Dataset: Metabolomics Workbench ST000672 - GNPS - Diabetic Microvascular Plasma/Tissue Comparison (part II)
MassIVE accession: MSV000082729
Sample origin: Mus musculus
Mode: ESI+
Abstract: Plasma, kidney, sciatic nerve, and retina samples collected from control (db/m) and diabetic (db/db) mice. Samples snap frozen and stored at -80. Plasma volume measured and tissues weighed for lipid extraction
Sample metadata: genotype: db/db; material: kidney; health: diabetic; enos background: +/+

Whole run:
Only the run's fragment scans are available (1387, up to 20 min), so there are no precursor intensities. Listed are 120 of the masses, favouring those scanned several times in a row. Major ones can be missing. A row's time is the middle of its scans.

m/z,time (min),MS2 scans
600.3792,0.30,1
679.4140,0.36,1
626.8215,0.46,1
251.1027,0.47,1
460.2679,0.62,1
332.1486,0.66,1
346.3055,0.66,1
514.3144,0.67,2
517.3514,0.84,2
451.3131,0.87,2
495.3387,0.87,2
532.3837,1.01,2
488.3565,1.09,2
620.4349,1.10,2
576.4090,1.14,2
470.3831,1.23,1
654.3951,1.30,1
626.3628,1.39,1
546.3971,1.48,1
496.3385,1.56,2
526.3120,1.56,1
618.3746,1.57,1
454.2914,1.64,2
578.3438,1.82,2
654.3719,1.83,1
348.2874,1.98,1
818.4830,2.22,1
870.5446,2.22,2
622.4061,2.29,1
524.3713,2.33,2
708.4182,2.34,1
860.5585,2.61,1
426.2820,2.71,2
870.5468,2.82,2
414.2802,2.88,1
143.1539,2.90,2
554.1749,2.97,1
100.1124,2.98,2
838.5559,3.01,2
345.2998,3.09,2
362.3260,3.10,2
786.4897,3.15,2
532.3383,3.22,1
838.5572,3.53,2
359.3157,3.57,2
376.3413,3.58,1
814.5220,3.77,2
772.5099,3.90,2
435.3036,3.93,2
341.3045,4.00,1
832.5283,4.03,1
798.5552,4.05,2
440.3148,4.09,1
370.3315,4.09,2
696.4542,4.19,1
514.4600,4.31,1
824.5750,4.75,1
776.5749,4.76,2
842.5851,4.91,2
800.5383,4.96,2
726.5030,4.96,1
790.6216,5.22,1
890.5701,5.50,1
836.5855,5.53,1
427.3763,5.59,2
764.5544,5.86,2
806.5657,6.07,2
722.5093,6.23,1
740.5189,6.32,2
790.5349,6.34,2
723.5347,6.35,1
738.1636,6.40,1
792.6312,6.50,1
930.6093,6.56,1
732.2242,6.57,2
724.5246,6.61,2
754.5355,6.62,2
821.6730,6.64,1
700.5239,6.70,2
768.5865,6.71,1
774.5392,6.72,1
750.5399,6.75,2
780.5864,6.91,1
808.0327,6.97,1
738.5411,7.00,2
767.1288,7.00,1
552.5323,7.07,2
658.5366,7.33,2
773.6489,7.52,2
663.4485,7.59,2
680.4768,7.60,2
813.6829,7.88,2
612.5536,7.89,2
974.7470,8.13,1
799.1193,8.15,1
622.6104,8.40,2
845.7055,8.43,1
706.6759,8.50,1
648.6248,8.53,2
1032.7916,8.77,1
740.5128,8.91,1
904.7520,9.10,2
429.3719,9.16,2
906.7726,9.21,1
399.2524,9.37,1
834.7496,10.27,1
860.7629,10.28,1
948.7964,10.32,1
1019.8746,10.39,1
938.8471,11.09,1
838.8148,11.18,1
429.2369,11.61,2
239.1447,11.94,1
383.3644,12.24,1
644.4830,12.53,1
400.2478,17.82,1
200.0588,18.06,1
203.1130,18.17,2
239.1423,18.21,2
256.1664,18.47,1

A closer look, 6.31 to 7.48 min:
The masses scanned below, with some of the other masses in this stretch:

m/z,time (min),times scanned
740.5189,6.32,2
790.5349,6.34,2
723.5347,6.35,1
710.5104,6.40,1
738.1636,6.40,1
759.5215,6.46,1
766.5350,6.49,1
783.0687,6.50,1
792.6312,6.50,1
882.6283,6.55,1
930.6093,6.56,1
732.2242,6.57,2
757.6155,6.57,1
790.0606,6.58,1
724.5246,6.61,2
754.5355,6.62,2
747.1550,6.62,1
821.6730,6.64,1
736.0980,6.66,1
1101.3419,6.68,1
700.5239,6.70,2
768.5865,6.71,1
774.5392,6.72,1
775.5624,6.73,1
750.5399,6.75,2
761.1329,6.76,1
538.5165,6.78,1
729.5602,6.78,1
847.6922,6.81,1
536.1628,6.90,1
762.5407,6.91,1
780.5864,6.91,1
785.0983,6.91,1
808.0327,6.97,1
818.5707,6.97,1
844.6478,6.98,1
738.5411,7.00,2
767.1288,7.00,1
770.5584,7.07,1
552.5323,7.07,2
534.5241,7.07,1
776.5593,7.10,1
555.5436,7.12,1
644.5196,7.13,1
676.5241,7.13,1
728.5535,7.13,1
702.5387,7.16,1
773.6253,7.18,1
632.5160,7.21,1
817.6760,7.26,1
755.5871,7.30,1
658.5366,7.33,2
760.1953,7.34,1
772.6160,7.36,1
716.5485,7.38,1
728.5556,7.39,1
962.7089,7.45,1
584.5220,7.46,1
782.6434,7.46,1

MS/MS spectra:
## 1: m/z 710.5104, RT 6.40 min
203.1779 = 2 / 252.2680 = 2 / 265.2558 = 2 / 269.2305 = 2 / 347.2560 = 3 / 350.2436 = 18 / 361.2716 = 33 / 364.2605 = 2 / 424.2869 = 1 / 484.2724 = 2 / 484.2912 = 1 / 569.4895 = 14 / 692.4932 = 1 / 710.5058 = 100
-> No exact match. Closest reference: PE O-36:5 ([M+H]+ 724.5276), shifted by -14.0157 (-CH2). That gives C40H72NO7P ([M+H]+). Suggests one CH2 fewer (demethylated form or lower homolog). Treat the relationship as a lead only.
Fragment ions:
m/z 252.2680 C17H34N+
m/z 347.2560 C22H35O3+
m/z 350.2436 C17H37NO4P+
m/z 361.2716 C23H37O3+
m/z 364.2605 C18H39NO4P+
m/z 569.4895 C38H65O3+
m/z 710.5058 precursor

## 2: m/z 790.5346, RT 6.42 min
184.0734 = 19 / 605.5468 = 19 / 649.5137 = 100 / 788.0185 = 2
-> Best ion formula, uncertain: C45H77NO8P+. Confidence 0.89.

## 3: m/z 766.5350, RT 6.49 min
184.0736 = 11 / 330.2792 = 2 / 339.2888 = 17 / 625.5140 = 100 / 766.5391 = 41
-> Ion formula C43H77NO8P+; adduct and structure open. Confidence 1.00.
Fragment ions:
m/z 339.2888 C21H39O3+
m/z 766.5391 precursor

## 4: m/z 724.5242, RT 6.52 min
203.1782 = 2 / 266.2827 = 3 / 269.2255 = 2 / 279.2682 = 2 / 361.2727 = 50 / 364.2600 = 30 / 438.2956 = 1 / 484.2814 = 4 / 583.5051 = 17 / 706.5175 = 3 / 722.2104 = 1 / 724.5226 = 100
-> Tentatively the lipid PE O-36:5 (C41H74NO7P, [M+H]+). Confidence 0.59.
Fragment ions:
m/z 203.1782 C15H23+
m/z 266.2827 C18H36N+
m/z 279.2682 C19H35O+
m/z 361.2727 C23H37O3+
m/z 364.2600 C18H39NO4P+
m/z 484.2814 C25H43NO6P+
m/z 583.5051 C39H67O3+
m/z 706.5175 C41H73NO6P+ (loss of H2O)
m/z 724.5226 precursor

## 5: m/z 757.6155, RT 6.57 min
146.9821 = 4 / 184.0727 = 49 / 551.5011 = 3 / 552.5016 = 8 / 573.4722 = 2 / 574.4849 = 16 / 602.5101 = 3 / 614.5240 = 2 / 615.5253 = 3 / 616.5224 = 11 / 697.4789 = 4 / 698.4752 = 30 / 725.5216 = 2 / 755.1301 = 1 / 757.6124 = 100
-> Lipid SM 38:2;O2 (C43H85N2O6P, [M+H]+); chains and positions are not fixed. Confidence 0.95.
Fragment ions:
m/z 573.4722 C32H66N2O4P+

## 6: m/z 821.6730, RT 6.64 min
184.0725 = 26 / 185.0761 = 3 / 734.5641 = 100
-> Ion formula C45H94N2O8P+; adduct and structure open. A better scan would help confirm this.

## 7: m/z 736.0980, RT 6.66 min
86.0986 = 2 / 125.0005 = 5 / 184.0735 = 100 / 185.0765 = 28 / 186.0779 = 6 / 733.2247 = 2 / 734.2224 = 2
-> Candidate ion formulas, none certain: C22H32N3O21P2+, score 0.14. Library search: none.

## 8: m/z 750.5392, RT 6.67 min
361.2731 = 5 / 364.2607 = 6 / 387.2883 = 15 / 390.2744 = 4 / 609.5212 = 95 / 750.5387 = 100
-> Ion formula C43H77NO7P+; adduct and structure open.

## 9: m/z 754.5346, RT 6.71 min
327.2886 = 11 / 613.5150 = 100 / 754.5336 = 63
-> Ion formula C42H77NO8P+; adduct and structure open. Confidence 1.00. Likely class: Glycerophospholipids.
Fragment ions:
m/z 327.2886 C20H39O3+
m/z 754.5336 precursor

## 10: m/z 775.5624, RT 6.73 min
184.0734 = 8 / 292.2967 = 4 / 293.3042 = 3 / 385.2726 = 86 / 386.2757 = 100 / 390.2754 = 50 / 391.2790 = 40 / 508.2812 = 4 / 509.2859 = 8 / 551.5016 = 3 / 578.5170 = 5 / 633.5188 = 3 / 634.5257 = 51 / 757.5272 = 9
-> Best ion formula, uncertain: C44H80NaO9+. This ion alone may not settle the call. Confidence 0.89.

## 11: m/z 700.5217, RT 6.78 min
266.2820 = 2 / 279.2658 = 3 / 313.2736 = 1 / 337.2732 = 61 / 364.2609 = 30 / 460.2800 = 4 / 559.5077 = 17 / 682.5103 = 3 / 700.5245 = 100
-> Tentatively the lipid PE O-34:3 (C39H74NO7P, [M+H]+). Confidence 0.58.
Fragment ions:
m/z 337.2732 C21H37O3+
m/z 364.2609 C18H39NO4P+
m/z 460.2800 C23H43NO6P+
m/z 559.5077 C37H67O3+
m/z 700.5245 precursor

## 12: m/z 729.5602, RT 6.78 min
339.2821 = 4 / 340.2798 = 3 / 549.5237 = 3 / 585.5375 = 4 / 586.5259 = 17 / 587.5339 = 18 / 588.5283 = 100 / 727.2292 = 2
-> Candidate ion formulas, none certain: C40H77N2O9+, score 0.33. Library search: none.

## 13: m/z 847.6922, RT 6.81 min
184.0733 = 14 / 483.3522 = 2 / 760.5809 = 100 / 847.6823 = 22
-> Tentatively the lipid PC 39:1 (C47H92NO8P, [M+NH4]+). A better scan would help confirm this. Confidence 0.66.
Fragment ions:
m/z 760.5809 C42H83NO8P+ (loss of C5H13N)
m/z 847.6823 precursor

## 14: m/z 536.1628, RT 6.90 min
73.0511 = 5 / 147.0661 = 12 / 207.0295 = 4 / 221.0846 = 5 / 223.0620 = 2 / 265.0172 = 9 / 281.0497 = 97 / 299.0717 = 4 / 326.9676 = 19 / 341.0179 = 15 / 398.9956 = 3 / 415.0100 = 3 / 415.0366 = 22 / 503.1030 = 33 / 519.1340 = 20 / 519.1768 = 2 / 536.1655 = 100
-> Reads as siloxane background ion. Confidence 0.95.

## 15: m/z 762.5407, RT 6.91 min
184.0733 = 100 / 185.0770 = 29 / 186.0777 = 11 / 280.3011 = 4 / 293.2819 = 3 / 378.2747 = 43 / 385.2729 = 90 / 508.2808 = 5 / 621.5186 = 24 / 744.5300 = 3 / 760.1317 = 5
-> Ion formula C44H77NO7P+; adduct and structure open. Confidence 1.00.
Fragment ions:
m/z 378.2747 C19H41NO4P+
m/z 508.2808 C27H43NO6P+

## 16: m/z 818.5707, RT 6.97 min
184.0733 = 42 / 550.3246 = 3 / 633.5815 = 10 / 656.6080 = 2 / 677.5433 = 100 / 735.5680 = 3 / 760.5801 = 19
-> Ion formula C47H81NO8P+; adduct and structure open. Confidence 0.96.
Fragment ions:
m/z 633.5815 C41H77O4+

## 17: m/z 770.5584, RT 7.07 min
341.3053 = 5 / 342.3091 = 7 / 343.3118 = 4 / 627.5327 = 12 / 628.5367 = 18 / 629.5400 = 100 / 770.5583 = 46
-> Ion formula C43H79NO8P+; adduct and structure open. The selected precursor is its M+2 isotope peak. Confidence 0.91.

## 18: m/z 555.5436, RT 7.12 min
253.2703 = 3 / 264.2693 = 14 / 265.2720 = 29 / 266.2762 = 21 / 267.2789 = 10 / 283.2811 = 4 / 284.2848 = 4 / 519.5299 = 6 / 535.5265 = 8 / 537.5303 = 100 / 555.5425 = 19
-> Best ion formula, uncertain: C34H71N2O3+. This ion alone may not settle the call.

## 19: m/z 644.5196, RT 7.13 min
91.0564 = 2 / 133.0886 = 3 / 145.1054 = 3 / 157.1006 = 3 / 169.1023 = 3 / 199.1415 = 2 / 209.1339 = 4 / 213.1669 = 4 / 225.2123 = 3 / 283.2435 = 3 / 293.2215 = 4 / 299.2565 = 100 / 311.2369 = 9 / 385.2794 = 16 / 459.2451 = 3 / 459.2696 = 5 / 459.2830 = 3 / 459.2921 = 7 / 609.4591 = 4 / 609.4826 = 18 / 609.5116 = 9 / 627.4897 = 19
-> Best ion formula, uncertain: C40H70NO5+.
Fragment ions:
m/z 299.2565 C18H35O3+
m/z 311.2369 C22H31O+

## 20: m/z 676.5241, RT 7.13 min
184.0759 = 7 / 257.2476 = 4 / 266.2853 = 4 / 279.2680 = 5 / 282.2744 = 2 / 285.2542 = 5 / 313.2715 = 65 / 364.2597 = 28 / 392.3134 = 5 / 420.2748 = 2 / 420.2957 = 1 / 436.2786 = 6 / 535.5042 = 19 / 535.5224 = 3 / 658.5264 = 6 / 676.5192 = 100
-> No confident formula. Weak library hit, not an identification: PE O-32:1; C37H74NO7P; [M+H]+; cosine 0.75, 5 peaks. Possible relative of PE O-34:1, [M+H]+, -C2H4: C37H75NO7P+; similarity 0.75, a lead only.

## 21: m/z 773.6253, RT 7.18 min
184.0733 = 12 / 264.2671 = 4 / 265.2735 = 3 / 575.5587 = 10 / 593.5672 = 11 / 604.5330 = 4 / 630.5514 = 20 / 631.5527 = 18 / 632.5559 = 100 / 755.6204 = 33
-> Precursor loses H2O to 755.6204, C6H12O6 to 593.5672. No confident formula. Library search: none.

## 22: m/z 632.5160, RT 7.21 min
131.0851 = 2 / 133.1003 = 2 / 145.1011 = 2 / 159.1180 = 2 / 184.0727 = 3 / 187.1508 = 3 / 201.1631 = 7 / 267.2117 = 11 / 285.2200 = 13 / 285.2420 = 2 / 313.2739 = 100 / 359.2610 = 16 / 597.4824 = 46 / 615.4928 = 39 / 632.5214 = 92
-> Best ion formula, uncertain: C39H70NO5+.
Fragment ions:
m/z 201.1631 C15H21+
m/z 267.2117 C20H27+
m/z 285.2200 C20H29O+
m/z 313.2739 C19H37O3+
m/z 632.5214 precursor

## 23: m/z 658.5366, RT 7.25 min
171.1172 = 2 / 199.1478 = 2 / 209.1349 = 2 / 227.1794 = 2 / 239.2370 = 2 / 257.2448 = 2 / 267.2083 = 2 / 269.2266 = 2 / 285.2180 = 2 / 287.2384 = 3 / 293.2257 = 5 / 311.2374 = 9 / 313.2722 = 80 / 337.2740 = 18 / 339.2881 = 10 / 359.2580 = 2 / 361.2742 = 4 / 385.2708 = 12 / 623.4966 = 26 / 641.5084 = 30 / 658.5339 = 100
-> Candidate ion formulas, none certain: C36H72N3O7+, score 0.23. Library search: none.

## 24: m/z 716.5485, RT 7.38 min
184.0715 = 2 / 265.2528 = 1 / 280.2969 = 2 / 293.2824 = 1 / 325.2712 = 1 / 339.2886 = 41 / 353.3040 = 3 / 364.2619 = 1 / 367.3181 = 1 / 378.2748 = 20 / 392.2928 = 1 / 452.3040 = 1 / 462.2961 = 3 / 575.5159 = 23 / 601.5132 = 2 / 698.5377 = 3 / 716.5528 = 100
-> Candidate ion formulas, none certain: C42H74N3O6+, score 0.28. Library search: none.

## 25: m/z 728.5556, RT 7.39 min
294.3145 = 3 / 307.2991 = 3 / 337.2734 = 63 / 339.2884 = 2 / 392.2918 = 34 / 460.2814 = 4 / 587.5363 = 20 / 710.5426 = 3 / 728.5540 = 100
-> Tentatively the lipid PE O-36:3 (C41H78NO7P, [M+H]+). Confidence 0.52.
Fragment ions:
m/z 294.3145 C20H40N+
m/z 307.2991 C21H39O+
m/z 337.2734 C21H37O3+
m/z 392.2918 C20H43NO4P+
m/z 460.2814 C23H43NO6P+
m/z 587.5363 C39H71O3+
m/z 728.5540 precursor

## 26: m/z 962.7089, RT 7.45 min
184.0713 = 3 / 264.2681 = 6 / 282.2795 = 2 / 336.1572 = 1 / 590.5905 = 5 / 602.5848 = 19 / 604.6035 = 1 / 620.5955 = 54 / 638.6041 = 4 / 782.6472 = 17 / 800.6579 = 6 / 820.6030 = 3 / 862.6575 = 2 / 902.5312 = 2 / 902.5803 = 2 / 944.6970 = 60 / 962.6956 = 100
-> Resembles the [M+H]+ spectrum of Hex2Cer 38:1;O2 (m/z 918.6876); the precursor differs by +C2H4O. Ion C52H100NO14+, neutral C52H99NO14. The link is tentative.
Fragment ions:
m/z 264.2681 C18H34N+

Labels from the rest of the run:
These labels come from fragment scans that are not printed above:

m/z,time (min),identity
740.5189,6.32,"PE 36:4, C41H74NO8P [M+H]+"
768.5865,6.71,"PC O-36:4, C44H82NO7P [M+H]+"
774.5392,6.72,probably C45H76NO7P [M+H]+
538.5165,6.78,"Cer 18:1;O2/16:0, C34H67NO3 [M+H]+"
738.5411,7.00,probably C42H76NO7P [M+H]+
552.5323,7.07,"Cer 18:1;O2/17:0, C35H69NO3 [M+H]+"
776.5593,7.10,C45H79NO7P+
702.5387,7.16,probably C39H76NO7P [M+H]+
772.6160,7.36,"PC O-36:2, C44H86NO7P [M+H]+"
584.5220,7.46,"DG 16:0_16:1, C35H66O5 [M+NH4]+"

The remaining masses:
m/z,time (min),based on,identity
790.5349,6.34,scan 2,tentatively C45H77NO8P+
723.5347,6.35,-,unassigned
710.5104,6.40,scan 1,probably C40H72NO7P [M+H]+
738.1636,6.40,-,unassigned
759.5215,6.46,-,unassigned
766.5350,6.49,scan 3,C43H77NO8P+
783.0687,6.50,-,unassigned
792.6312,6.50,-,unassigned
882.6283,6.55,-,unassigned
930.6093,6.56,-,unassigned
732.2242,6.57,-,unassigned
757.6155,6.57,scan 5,"SM 38:2;O2, C43H85N2O6P [M+H]+"
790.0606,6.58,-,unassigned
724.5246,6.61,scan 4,"tentatively PE O-36:5, C41H74NO7P [M+H]+"
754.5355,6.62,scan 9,C42H77NO8P+
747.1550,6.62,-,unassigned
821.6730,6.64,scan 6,probably C45H94N2O8P+
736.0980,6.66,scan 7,unassigned
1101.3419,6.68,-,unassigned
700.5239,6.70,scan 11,"tentatively PE O-34:3, C39H74NO7P [M+H]+"
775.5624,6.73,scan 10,tentatively C44H80NaO9+
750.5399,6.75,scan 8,probably C43H77NO7P+
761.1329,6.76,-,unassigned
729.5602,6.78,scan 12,unassigned
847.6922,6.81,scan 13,"tentatively PC 39:1, C47H92NO8P [M+NH4]+"
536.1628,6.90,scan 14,probably a siloxane background ion
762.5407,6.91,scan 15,C44H77NO7P+
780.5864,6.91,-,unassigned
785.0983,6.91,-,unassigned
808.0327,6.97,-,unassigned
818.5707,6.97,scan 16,C47H81NO8P+
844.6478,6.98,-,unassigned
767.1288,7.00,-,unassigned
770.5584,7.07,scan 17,perhaps an isotope peak of C43H79NO8P+
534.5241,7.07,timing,probably [M+H-H2O]+ of the molecule that gives 552.5323 (Cer 18:1;O2/17:0)
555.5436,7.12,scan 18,tentatively C34H71N2O3+
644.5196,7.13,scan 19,tentatively C40H70NO5+
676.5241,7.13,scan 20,unassigned
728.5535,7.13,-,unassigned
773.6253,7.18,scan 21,unassigned
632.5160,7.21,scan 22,tentatively C39H70NO5+
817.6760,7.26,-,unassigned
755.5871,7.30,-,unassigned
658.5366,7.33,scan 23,unassigned
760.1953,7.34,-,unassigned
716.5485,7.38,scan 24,unassigned
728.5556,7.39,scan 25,"tentatively PE O-36:3, C41H78NO7P [M+H]+"
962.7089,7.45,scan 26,probably C52H99NO14 [M+H]+
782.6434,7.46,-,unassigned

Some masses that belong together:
- At 7.07 min, 2 masses probably come from one molecule, Cer 18:1;O2/17:0 (C35H69NO3): 552.5323 [M+H]+ and 534.5241 [M+H-H2O]+.